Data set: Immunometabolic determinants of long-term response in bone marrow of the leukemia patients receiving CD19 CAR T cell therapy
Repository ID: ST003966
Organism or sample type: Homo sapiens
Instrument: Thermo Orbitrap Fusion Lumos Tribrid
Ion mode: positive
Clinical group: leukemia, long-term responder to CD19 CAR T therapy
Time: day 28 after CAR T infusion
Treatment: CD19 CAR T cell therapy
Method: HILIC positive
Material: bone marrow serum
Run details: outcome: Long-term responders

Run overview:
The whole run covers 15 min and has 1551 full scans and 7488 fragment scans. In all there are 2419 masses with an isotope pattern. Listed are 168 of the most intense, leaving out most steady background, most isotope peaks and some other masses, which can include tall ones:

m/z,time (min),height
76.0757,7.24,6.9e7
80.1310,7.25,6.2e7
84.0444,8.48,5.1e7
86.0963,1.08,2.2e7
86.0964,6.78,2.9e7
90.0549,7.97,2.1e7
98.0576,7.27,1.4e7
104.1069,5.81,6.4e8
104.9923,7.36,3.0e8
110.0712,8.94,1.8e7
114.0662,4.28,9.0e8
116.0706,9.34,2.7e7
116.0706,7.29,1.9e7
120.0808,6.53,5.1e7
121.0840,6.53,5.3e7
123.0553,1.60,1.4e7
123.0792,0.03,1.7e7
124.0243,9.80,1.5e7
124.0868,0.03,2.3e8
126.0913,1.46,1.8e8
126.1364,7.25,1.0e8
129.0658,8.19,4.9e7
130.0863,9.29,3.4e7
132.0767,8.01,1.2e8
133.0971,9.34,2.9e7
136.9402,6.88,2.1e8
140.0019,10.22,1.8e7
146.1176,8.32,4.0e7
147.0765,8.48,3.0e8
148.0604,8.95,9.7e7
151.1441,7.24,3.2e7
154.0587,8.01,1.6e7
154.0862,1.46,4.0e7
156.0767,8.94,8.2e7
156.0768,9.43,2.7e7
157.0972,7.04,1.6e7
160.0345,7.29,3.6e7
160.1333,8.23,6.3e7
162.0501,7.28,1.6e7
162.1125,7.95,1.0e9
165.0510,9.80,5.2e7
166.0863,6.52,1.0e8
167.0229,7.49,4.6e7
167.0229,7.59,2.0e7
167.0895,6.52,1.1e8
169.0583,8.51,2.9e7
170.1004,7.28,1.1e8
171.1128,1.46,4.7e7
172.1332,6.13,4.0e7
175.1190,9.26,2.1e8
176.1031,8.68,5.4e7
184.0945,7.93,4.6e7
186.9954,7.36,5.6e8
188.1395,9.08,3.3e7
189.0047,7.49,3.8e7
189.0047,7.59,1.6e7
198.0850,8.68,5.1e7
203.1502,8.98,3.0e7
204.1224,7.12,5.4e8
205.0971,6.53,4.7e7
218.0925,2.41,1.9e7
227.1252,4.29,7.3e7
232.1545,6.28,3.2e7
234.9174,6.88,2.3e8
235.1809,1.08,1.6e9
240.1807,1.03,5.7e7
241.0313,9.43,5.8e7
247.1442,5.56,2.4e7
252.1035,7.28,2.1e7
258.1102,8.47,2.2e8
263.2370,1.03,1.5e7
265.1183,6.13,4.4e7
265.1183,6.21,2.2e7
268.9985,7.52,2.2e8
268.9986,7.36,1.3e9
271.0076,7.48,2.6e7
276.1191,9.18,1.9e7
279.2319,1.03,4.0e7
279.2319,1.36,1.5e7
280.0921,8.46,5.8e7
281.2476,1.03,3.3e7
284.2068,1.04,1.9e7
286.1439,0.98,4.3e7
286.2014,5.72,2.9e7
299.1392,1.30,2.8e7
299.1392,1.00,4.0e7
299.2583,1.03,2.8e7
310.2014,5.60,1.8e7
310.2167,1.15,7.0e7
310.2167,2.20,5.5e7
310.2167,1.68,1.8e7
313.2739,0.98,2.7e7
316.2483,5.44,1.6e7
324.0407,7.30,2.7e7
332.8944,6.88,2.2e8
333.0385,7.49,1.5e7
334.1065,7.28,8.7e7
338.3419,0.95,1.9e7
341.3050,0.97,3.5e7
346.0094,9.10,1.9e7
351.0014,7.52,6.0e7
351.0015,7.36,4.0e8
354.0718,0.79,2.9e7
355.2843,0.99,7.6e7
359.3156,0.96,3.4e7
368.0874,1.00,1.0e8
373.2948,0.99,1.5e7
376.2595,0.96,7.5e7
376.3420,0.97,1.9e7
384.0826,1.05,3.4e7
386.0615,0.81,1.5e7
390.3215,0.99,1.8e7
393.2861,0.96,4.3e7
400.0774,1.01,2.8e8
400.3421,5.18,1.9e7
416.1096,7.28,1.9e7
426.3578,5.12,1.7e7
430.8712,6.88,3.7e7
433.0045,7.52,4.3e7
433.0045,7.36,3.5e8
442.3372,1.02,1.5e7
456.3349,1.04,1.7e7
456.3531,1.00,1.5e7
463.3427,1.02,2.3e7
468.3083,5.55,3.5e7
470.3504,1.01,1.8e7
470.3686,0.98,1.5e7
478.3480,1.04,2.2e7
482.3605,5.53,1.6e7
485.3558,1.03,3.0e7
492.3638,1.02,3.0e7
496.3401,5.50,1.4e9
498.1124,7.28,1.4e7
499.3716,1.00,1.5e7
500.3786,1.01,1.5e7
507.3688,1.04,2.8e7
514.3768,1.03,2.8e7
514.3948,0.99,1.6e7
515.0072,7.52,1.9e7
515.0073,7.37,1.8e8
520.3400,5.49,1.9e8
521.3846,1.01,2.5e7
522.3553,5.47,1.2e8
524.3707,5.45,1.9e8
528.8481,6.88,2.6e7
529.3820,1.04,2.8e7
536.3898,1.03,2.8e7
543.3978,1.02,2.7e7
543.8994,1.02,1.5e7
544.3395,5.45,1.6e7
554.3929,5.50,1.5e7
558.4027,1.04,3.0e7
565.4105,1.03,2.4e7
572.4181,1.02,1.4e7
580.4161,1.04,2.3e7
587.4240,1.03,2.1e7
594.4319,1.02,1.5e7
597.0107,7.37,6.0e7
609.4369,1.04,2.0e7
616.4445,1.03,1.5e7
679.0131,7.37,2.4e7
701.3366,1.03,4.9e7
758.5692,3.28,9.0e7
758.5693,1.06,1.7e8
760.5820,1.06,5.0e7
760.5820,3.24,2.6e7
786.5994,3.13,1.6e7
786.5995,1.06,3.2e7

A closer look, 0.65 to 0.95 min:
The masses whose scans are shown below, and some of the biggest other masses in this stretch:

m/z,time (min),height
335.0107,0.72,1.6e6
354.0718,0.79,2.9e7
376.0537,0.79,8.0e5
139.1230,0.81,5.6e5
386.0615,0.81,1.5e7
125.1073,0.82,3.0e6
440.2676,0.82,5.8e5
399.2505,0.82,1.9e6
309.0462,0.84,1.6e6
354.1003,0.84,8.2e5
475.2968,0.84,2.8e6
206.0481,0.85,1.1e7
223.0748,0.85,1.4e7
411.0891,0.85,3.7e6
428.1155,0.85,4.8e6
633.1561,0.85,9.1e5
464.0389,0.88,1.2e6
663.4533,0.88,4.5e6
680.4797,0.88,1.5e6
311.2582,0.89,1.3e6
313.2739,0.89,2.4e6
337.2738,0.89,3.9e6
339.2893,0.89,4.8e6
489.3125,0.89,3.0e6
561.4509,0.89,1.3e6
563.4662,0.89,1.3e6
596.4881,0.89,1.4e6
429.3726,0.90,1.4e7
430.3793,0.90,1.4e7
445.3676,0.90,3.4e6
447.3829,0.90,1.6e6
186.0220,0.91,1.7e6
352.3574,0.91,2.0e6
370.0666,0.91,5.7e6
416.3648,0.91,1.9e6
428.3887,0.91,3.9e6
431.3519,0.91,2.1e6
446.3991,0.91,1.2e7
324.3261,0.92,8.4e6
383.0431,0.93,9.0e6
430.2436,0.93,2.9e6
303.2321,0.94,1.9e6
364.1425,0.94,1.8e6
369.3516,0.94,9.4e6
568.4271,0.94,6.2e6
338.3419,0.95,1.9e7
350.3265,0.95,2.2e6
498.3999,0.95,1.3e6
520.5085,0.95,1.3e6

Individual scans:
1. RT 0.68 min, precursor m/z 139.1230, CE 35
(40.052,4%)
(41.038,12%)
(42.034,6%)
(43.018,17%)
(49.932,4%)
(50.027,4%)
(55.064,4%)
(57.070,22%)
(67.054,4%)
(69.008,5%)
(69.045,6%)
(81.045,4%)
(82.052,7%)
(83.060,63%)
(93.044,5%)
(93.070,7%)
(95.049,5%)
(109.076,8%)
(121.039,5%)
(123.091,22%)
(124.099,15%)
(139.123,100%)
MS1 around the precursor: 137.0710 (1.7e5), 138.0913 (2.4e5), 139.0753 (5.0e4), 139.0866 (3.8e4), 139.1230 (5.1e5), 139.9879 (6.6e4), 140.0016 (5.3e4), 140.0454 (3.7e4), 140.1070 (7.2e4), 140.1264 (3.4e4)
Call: Composition C8H15N2+; not identified further.
Annotated peaks:
- 41.038: C3H5+
- 42.034: C2H4N+
- 57.070: C4H9+
- 67.054: C5H7+
- 69.045: C3H5N2+
- 81.045: C4H5N2+
- 83.060: C4H7N2+
- 93.070: C7H9+
- 109.076: C6H9N2+
- 123.091: C7H11N2+
- 139.123: C8H15N2+ precursor

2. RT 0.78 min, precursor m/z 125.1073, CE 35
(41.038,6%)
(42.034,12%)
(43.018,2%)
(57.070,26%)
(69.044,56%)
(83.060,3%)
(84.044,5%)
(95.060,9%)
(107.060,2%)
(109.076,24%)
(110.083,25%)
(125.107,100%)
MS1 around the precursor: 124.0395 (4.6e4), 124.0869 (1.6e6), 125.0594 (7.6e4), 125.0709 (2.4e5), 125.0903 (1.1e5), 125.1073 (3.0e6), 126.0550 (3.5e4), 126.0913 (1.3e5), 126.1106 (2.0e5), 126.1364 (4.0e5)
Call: Composition C7H13N2+; not identified further. Likely class: Azoles.
Annotated peaks:
- 41.038: C3H5+
- 42.034: C2H4N+
- 57.070: C4H9+
- 69.044: C3H5N2+
- 83.060: C4H7N2+
- 95.060: C5H7N2+
- 109.076: C6H9N2+
- 125.107: C7H13N2+ precursor

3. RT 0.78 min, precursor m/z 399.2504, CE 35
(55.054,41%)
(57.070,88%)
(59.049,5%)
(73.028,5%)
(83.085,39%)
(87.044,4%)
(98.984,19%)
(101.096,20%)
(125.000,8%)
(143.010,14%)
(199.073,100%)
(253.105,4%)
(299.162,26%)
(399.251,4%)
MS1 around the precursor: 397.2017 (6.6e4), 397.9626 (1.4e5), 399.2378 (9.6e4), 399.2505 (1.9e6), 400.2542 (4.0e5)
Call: [M+H]+ of C18H39O7P; best candidate, uncertain: Tri(butoxyethyl)phosphate, CCCCOCCOP(=O)(OCCOCCCC)OCCOCCCC. Likely class: Organic phosphoric acids and derivatives.
Annotated peaks:
- 55.054: C4H7+
- 57.070: C4H9+
- 59.049: C3H7O+
- 73.028: C3H5O2+
- 83.085: C6H11+
- 98.984: H4O4P+
- 101.096: C6H13O+
- 125.000: C2H6O4P+
- 143.010: C2H8O5P+
- 199.073: C6H16O5P+
- 399.251: C18H40O7P+ precursor
Candidates for C18H39O7P [M+H]+, with the chance of each:
- Tri(butoxyethyl)phosphate, CCCCOCCOP(=O)(OCCOCCCC)OCCOCCCC 55%
- not listed 45%

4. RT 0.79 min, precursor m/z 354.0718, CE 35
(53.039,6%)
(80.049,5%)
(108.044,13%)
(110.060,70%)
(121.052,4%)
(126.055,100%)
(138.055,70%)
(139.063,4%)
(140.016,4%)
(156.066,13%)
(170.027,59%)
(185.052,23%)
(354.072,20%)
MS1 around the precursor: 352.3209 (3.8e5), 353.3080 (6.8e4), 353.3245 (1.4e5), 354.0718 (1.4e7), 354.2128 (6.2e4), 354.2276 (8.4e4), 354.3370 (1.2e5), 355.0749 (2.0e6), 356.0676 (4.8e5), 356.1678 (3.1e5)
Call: C15H13F2N3O3S, [M+H]+: 4'-O-Demethyl pantoprazole sulfide or an isomer (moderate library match). COc1c(CSc2nc3ccc(OC(F)F)cc3[nH]2)[nH]ccc1=O.
Annotated peaks:
- 53.039: C4H5+
- 185.052: C8H7F2N2O+
- 354.072: C15H14F2N3O3S+ precursor

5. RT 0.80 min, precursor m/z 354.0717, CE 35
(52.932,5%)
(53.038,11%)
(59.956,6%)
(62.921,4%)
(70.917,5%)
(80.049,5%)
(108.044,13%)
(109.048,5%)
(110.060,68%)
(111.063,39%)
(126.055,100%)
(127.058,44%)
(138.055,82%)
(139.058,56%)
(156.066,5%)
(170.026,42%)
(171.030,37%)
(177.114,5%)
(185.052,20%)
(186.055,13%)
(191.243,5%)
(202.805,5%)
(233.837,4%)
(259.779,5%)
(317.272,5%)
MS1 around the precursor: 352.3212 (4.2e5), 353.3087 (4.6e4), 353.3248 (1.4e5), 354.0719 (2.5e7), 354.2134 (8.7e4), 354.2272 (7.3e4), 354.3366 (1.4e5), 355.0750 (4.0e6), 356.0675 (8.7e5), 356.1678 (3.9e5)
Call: [M+H]+ of C15H13F2N3O3S; best candidate, uncertain: 4'-O-Demethyl pantoprazole sulfide, COc1c(CSc2nc3ccc(OC(F)F)cc3[nH]2)[nH]ccc1=O. Likely class: Benzimidazoles.
Annotated peaks:
- 53.038: C4H5+
- 80.049: C5H6N+
- 108.044: C6H6NO+
- 110.060: C6H8NO+
- 126.055: C6H8NO2+
- 138.055: C7H8NO2+
- 170.026: C7H8NO2S+
- 185.052: C8H7F2N2O+
Candidates for C15H13F2N3O3S [M+H]+, with the chance of each:
- 4'-O-Demethyl pantoprazole sulfide, COc1c(CSc2nc3ccc(OC(F)F)cc3[nH]2)[nH]ccc1=O 51%
- not listed 49%

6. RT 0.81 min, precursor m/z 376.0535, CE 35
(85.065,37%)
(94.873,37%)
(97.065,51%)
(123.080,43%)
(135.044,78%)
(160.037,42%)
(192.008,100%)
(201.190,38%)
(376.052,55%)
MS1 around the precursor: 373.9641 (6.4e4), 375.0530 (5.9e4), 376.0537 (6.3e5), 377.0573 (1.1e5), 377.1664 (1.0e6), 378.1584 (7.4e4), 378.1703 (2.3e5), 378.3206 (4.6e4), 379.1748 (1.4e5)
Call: Comes out with scan 4, and together they fit one molecule, C15H13F2N3O3S, as [M+H]+ there and [M+Na]+ here. [M+Na]+ of C15H13F2N3O3S, probably 4'-O-Demethyl pantoprazole sulfide, COc1c(CSc2nc3ccc(OC(F)F)cc3[nH]2)[nH]ccc1=O. Another ion of the same compound would help confirm this.
Annotated peaks:
- 85.065: C5H9O+
- 97.065: C6H9O+
- 123.080: C8H11O+
- 376.052: C15H13F2N3NaO3S+ precursor

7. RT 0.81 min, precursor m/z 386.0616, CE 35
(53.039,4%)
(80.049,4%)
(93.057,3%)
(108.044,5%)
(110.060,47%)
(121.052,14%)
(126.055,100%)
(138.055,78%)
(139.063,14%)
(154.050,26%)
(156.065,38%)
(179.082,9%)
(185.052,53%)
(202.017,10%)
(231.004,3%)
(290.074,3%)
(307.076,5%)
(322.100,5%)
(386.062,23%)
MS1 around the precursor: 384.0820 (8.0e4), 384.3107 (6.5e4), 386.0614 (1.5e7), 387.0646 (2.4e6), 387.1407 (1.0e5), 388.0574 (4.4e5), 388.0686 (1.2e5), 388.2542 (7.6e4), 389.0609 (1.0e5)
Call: Likely formula C15H13F2N3O5S ([M+H]+, ion C15H14F2N3O5S+). Likely class: Benzimidazoles.
Annotated peaks:
- 185.052: C8H7F2N2O+
- 386.062: C15H14F2N3O5S+ precursor
Candidates for C15H13F2N3O5S [M+H]+, with the chance of each:
- COc1c(CS(=O)(=O)c2nc3ccc(OC(F)F)cc3[nH]2)[nH]ccc1=O (in silico) 18%
- not listed 82%

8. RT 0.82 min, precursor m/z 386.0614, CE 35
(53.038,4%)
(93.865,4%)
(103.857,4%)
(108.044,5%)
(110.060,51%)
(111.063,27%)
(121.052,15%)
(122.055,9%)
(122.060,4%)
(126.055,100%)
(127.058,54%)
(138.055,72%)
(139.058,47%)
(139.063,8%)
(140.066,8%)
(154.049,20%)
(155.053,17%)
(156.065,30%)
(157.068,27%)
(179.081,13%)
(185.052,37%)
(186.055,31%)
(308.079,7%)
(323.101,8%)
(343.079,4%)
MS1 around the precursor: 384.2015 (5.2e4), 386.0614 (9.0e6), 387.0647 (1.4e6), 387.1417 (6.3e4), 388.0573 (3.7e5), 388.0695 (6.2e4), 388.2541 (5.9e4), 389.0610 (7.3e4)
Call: Likely formula C15H13F2N3O5S ([M+H]+, ion C15H14F2N3O5S+). Likely class: Benzimidazoles. A better scan would help confirm this.
Annotated peaks:
- 53.038: C4H5+
- 108.044: C6H6NO+
- 110.060: C6H8NO+
- 121.052: C7H7NO+•
- 126.055: C6H8NO2+
- 127.058: C7H11S+
- 138.055: C7H8NO2+
- 179.081: C9H11N2O2+
- 185.052: C8H7F2N2O+
Candidates for C15H13F2N3O5S [M+H]+, with the chance of each:
- COc1c(CS(=O)(=O)c2nc3ccc(OC(F)F)cc3[nH]2)[nH]ccc1=O (in silico) 15%
- not listed 85%

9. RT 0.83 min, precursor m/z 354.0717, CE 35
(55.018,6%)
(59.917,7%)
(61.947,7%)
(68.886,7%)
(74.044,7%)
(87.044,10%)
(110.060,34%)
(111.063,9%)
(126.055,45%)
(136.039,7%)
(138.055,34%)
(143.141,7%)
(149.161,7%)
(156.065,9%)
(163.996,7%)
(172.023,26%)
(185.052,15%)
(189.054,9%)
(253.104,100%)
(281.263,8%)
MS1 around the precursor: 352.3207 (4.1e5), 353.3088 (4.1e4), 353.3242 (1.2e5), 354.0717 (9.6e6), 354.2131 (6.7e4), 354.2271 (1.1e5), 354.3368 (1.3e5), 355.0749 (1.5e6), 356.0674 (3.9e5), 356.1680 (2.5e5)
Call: Comes out with scan 6, and the two masses fit one molecule, C15H13F2N3O3S, as [M+Na]+ there and [M+H]+ here. That would make the ion C15H14F2N3O3S+.
Annotated peaks:
- 55.018: C3H3O+
- 87.044: C4H7O2+
- 110.060: C6H8NO+
- 126.055: C6H8NO2+
- 136.039: C7H6NO2+
- 138.055: C7H8NO2+
- 185.052: C8H7F2N2O+

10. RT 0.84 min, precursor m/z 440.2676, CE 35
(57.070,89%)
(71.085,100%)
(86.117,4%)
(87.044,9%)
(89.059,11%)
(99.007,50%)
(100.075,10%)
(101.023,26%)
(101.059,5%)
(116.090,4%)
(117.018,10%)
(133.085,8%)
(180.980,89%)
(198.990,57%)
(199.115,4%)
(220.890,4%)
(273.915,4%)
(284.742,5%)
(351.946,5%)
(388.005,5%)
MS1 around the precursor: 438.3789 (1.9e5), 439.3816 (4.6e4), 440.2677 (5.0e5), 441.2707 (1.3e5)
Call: Composition C20H42NO7S+; not identified further. Likely class: Fatty Acyls.
Annotated peaks:
- 57.070: C4H9+
- 71.085: C5H11+
- 87.044: C4H7O2+
- 89.059: C4H9O2+
- 99.007: C4H3O3+
- 101.023: C4H5O3+
- 101.059: C5H9O2+
- 117.018: C4H5O4+
- 133.085: C6H13O3+
- 180.980: C4H5O6S+
- 198.990: C4H7O7S+
- 199.115: C11H19OS+

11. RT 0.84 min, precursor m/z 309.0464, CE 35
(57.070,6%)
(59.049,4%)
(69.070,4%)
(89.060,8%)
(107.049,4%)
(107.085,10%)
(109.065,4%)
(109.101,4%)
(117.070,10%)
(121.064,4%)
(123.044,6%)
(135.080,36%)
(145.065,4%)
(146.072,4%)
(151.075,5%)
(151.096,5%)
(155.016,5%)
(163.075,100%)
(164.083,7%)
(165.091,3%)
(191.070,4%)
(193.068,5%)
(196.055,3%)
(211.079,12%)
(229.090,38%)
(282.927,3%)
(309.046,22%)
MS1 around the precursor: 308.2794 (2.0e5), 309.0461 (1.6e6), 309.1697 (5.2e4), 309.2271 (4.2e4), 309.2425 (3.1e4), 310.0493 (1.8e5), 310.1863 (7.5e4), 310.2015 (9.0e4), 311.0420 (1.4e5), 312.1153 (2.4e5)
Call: Neutral losses: SO3 to 229.090. Low-mass fragments fit 123.044 C7H7O2+, 107.085 C8H11+, 89.060 C4H9O2+, 57.070 C4H9+.

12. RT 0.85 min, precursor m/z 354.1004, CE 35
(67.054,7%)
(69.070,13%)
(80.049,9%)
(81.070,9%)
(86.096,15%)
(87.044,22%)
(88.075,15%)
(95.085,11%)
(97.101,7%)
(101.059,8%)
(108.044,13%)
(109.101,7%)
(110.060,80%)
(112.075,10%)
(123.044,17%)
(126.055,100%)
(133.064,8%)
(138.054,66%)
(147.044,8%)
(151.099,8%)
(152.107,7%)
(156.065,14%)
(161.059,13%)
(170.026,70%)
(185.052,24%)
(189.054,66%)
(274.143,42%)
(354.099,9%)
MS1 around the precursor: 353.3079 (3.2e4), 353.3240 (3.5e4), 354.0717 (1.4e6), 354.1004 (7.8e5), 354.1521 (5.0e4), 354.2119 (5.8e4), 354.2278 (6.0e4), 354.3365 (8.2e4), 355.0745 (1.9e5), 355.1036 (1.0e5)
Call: Likely formula C16H19NO6S ([M+H]+, ion C16H20NO6S+). A better scan would help confirm this. The spectrum may be mixed.
Annotated peaks:
- 67.054: C5H7+
- 69.070: C5H9+
- 80.049: C5H6N+
- 81.070: C6H9+
- 86.096: C5H12N+
- 87.044: C4H7O2+
- 88.075: C4H10NO+
- 95.085: C7H11+
- 97.101: C7H13+
- 101.059: C5H9O2+
- 108.044: C6H6NO+
- 109.101: C8H13+
- 110.060: C6H8NO+
- 112.075: C6H10NO+
- 123.044: C7H7O2+
- 126.055: C6H8NO2+
- 133.064: C9H9O+
- 138.054: C7H8NO2+
- 147.044: C9H7O2+
- 152.107: C9H14NO+
- 156.065: C7H10NO3+
- 161.059: C10H9O2+
- 170.026: C7H8NO2S+
- 189.054: C11H9O3+
- 274.143: C16H20NO3+
- 354.099: C16H20NO6S+ precursor
Candidates for C16H19NO6S [M+H]+, with the chance of each:
- O=C(C=CC=Cc1ccc(O)c(OS(=O)(=O)O)c1)N1CCCCC1 (in silico) 8%
- O=C(C=CC=Cc1ccc(OS(=O)(=O)O)c(O)c1)N1CCCCC1 (in silico) 6%
- not listed 86%

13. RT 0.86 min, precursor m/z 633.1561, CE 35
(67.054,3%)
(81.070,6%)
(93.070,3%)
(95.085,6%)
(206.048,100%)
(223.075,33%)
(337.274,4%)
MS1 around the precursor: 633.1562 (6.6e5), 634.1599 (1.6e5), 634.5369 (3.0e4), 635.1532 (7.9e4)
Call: Low-mass fragments fit 95.085 C7H11+, 81.070 C6H9+.

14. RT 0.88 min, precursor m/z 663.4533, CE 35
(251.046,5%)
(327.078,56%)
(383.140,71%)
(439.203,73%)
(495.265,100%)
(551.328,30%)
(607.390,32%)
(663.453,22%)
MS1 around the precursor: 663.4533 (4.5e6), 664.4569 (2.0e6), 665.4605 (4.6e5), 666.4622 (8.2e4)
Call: Composition C42H64O4P+; not identified further. Likely class: Organic phosphoric acids and derivatives.
Annotated peaks:
- 251.046: C12H12O4P+
- 327.078: C18H16O4P+
- 383.140: C22H24O4P+
- 439.203: C26H32O4P+
- 495.265: C30H40O4P+
- 551.328: C34H48O4P+
- 607.390: C38H56O4P+
- 663.453: C42H64O4P+ precursor

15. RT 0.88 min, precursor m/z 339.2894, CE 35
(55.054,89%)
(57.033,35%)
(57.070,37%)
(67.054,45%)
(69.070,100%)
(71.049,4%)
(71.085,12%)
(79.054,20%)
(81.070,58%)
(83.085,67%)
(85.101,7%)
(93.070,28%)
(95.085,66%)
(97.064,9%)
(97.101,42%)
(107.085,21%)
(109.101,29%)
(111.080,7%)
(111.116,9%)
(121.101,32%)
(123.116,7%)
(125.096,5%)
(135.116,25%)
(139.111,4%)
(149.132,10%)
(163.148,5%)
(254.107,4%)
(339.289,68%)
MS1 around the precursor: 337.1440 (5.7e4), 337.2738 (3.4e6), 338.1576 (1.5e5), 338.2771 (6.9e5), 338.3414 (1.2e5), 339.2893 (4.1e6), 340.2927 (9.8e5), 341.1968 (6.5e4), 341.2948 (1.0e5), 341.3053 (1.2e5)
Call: Composition C21H39O3+; not identified further. Likely class: Glycerolipids.
Annotated peaks:
- 55.054: C4H7+
- 57.033: C3H5O+
- 57.070: C4H9+
- 67.054: C5H7+
- 69.070: C5H9+
- 71.085: C5H11+
- 79.054: C6H7+
- 81.070: C6H9+
- 83.085: C6H11+
- 85.101: C6H13+
- 93.070: C7H9+
- 95.085: C7H11+
- 97.064: C6H9O+
- 97.101: C7H13+
- 107.085: C8H11+
- 109.101: C8H13+
- 111.080: C7H11O+
- 111.116: C8H15+
- 121.101: C9H13+
- 123.116: C9H15+
- 125.096: C8H13O+
- 135.116: C10H15+
- 139.111: C9H15O+
- 149.132: C11H17+
- 163.148: C12H19+
- 339.289: C21H39O3+ precursor

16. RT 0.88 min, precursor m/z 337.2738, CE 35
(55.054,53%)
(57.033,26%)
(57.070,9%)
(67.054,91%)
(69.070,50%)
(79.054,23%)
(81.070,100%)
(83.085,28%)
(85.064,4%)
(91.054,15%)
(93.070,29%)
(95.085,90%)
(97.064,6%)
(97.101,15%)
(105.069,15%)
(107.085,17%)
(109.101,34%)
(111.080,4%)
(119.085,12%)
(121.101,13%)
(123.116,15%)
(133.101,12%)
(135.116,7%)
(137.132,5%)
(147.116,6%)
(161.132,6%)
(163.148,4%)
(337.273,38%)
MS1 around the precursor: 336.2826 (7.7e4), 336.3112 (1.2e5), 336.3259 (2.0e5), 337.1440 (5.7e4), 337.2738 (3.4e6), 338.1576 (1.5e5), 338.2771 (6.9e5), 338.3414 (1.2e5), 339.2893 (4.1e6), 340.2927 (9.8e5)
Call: Composition C21H37O3+; not identified further.
Annotated peaks:
- 55.054: C4H7+
- 57.033: C3H5O+
- 57.070: C4H9+
- 67.054: C5H7+
- 69.070: C5H9+
- 79.054: C6H7+
- 81.070: C6H9+
- 83.085: C6H11+
- 85.064: C5H9O+
- 91.054: C7H7+
- 93.070: C7H9+
- 95.085: C7H11+
- 97.064: C6H9O+
- 97.101: C7H13+
- 105.069: C8H9+
- 107.085: C8H11+
- 109.101: C8H13+
- 111.080: C7H11O+
- 119.085: C9H11+
- 121.101: C9H13+
- 123.116: C9H15+
- 133.101: C10H13+
- 135.116: C10H15+
- 137.132: C10H17+
- 147.116: C11H15+
- 161.132: C12H17+
- 163.148: C12H19+
- 337.273: C21H37O3+ precursor

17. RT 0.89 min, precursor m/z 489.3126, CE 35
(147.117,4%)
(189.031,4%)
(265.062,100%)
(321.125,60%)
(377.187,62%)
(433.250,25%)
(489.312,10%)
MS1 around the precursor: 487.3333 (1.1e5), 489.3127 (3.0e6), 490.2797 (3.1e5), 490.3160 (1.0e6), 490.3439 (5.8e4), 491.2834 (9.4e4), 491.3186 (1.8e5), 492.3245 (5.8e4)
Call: Likely formula C29H45O4P ([M+H]+, ion C29H46O4P+). Likely class: Organic phosphoric acids and derivatives.
Annotated peaks:
- 147.117: C11H15+
- 189.031: C7H10O4P+
- 265.062: C13H14O4P+
- 321.125: C17H22O4P+
- 377.187: C21H30O4P+
- 433.250: C25H38O4P+
- 489.312: C29H46O4P+ precursor

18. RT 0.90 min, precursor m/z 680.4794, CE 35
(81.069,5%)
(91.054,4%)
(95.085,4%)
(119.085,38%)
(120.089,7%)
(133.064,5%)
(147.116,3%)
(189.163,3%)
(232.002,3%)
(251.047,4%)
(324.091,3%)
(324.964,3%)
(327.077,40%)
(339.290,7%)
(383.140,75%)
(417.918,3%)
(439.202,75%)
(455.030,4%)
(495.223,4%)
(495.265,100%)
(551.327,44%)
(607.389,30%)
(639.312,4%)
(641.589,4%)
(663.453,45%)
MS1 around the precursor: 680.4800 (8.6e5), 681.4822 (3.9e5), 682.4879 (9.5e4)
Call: [M+NH4]+ of C42H63O4P; probably Tris(2,4-di-tert-butylphenyl)phosphate, CC(C)(C)c1ccc(OP(=O)(Oc2ccc(C(C)(C)C)cc2C(C)(C)C)Oc2ccc(C(C)(C)C)cc2C(C)(C)C)c(C(C)(C)C)c1 or a near isomer. Likely class: Organic phosphoric acids and derivatives.
Annotated peaks:
- 81.069: C6H9+
- 91.054: C7H7+
- 95.085: C7H11+
- 119.085: C9H11+
- 133.064: C9H9O+
- 327.077: C18H16O4P+
- 383.140: C22H24O4P+
- 439.202: C26H32O4P+
- 495.265: C30H40O4P+
- 551.327: C34H48O4P+
- 607.389: C38H56O4P+
- 663.453: C42H64O4P+
Candidates for C42H63O4P [M+NH4]+, with the chance of each:
- Tris(2,4-di-tert-butylphenyl)phosphate, CC(C)(C)c1ccc(OP(=O)(Oc2ccc(C(C)(C)C)cc2C(C)(C)C)Oc2ccc(C(C)(C)C)cc2C(C)(C)C)c(C(C)(C)C)c1 41%
- not listed 59%

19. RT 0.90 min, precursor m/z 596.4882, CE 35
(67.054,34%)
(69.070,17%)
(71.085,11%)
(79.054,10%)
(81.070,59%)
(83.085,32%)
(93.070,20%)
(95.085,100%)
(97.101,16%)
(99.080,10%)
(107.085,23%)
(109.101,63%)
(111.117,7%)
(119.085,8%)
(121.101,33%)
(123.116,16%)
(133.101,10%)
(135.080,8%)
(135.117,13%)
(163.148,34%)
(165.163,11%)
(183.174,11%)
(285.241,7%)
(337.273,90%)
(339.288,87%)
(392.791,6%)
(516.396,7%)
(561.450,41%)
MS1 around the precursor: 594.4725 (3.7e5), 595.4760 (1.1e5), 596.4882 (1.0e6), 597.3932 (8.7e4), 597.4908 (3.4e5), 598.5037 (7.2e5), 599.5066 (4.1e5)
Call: Tentative composition C35H66NO6+.
Annotated peaks:
- 67.054: C5H7+
- 69.070: C5H9+
- 71.085: C5H11+
- 79.054: C6H7+
- 81.070: C6H9+
- 83.085: C6H11+
- 93.070: C7H9+
- 95.085: C7H11+
- 97.101: C7H13+
- 99.080: C6H11O+
- 107.085: C8H11+
- 109.101: C8H13+
- 111.117: C8H15+
- 119.085: C9H11+
- 121.101: C9H13+
- 123.116: C9H15+
- 133.101: C10H13+
- 135.080: C9H11O+
- 135.117: C10H15+
- 163.148: C12H19+
- 165.163: C12H21+
- 183.174: C12H23O+
- 285.241: C17H33O3+
- 337.273: C21H37O3+
- 339.288: C21H39O3+
- 561.450: C35H61O5+

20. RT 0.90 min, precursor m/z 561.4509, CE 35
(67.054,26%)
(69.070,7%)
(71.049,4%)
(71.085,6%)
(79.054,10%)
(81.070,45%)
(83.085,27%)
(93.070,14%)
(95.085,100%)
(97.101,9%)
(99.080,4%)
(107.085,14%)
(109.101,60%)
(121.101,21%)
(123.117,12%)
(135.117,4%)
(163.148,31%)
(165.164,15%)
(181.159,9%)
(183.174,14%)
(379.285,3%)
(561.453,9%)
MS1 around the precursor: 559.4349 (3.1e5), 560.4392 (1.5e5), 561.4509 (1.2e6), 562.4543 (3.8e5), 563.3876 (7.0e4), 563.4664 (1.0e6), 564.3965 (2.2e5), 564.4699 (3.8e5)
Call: Elutes with scan 19, which has this ion among its fragments, so it may be a piece formed before the scan. From this scan alone: Tentative composition C33H62NaO5+.
Annotated peaks:
- 67.054: C5H7+
- 69.070: C5H9+
- 71.085: C5H11+
- 79.054: C6H7+
- 81.070: C6H9+
- 83.085: C6H11+
- 93.070: C7H9+
- 95.085: C7H11+
- 97.101: C7H13+
- 99.080: C6H11O+
- 107.085: C8H11+
- 109.101: C8H13+
- 121.101: C9H13+
- 123.117: C9H15+
- 163.148: C12H19+
- 165.164: C12H21+
- 181.159: C12H21O+
- 183.174: C12H23O+
- 561.453: C33H62NaO5+ precursor

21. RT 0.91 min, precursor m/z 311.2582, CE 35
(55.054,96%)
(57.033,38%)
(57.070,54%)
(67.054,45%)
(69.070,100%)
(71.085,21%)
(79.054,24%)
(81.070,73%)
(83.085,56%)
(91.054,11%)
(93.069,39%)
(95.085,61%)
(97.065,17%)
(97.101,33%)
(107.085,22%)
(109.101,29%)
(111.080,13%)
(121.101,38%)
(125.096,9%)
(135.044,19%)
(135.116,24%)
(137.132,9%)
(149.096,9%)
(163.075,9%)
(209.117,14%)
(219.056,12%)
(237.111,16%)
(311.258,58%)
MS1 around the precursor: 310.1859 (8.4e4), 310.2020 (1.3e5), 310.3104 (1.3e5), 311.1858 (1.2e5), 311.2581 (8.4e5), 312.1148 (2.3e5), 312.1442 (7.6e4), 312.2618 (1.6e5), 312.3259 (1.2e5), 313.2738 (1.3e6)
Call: Tentatively the lipid MG 16:1 (C19H36O4, [M+H-H2O]+).
Annotated peaks:
- 55.054: C4H7+
- 57.033: C3H5O+
- 57.070: C4H9+
- 67.054: C5H7+
- 69.070: C5H9+
- 71.085: C5H11+
- 79.054: C6H7+
- 81.070: C6H9+
- 83.085: C6H11+
- 91.054: C7H7+
- 93.069: C7H9+
- 95.085: C7H11+
- 97.065: C6H9O+
- 97.101: C7H13+
- 107.085: C8H11+
- 109.101: C8H13+
- 111.080: C7H11O+
- 121.101: C9H13+
- 125.096: C8H13O+
- 135.116: C10H15+
- 137.132: C10H17+
- 149.096: C10H13O+
- 311.258: C19H35O3+ precursor

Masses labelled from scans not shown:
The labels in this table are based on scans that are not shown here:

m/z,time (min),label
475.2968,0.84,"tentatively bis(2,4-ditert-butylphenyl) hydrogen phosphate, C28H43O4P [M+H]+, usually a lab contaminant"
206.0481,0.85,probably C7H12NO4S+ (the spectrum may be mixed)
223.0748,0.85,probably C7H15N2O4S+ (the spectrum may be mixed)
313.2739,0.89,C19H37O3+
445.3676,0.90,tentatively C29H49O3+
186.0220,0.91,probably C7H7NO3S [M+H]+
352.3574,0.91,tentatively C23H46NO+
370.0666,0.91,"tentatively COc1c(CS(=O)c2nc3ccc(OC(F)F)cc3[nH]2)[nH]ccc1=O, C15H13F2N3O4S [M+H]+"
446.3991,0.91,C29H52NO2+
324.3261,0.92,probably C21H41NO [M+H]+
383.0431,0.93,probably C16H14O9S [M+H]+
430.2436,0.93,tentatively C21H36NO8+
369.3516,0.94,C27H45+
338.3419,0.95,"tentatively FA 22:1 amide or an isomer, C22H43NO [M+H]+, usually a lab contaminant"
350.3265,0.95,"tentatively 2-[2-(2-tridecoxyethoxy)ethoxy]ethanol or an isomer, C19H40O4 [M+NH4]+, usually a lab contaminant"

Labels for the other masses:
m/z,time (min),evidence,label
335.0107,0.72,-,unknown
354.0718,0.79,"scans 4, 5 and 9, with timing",probably [M+H]+ of the molecule that gives 376.0537 (likely 4'-O-Demethyl pantoprazole sulfide)
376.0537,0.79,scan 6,"likely 4'-O-Demethyl pantoprazole sulfide, C15H13F2N3O3S [M+Na]+"
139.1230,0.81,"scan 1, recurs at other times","C8H15N2+ (perhaps background, or a peak's tail)"
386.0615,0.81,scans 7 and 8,probably C15H13F2N3O5S [M+H]+
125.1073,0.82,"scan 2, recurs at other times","C7H13N2+ (perhaps background, or a peak's tail)"
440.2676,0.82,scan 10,C20H42NO7S+
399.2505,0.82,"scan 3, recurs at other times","tentatively Tri(butoxyethyl)phosphate, C18H39O7P [M+H]+, usually a lab contaminant (perhaps background, or a peak's tail)"
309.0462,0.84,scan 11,unknown
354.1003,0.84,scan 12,probably C16H19NO6S [M+H]+ (the spectrum may be mixed)
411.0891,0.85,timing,probably [2M+H]+ of the molecule that gives 206.0481 (C7H11NO4S)
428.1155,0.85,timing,probably [2M+NH4]+ of the molecule that gives 206.0481 (C7H11NO4S)
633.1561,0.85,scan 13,unknown
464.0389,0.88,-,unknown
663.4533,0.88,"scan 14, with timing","probably [M+H]+ of the molecule that gives 680.4797 (likely Tris(2,4-di-tert-butylphenyl)phosphate or an isomer), usually a lab contaminant"
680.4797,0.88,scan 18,"likely Tris(2,4-di-tert-butylphenyl)phosphate or an isomer, C42H63O4P [M+NH4]+, usually a lab contaminant"
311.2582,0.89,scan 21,"tentatively MG 16:1, C19H36O4 [M+H-H2O]+"
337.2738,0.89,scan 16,C21H37O3+
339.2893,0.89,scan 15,C21H39O3+
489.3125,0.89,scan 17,probably C29H45O4P [M+H]+
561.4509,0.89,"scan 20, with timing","C33H62NaO5+, probably an in-source fragment of the molecule that gives 596.4881 (tentatively C35H66NO6+)"
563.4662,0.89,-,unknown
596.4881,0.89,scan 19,tentatively C35H66NO6+
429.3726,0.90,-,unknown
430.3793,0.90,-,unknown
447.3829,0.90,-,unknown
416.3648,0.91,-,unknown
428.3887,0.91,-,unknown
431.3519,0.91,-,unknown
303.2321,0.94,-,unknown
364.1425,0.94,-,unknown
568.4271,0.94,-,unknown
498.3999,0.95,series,"probably an ethoxylated polymer, one of a series 44.026 Da apart in neutral mass"
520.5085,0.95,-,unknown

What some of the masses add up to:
- At 0.79 min, 2 masses probably come from one molecule, likely 4'-O-Demethyl pantoprazole sulfide (C15H13F2N3O3S): 376.0537 [M+Na]+ and 354.0718 [M+H]+.
- At 0.85 min, 3 masses probably come from one molecule, C7H11NO4S: 206.0481 [M+H]+, 411.0891 [2M+H]+ and 428.1155 [2M+NH4]+.
- At 0.88 min, 2 masses probably come from one molecule, likely Tris(2,4-di-tert-butylphenyl)phosphate or an isomer (C42H63O4P), usually a lab contaminant: 680.4797 [M+NH4]+ and 663.4533 [M+H]+.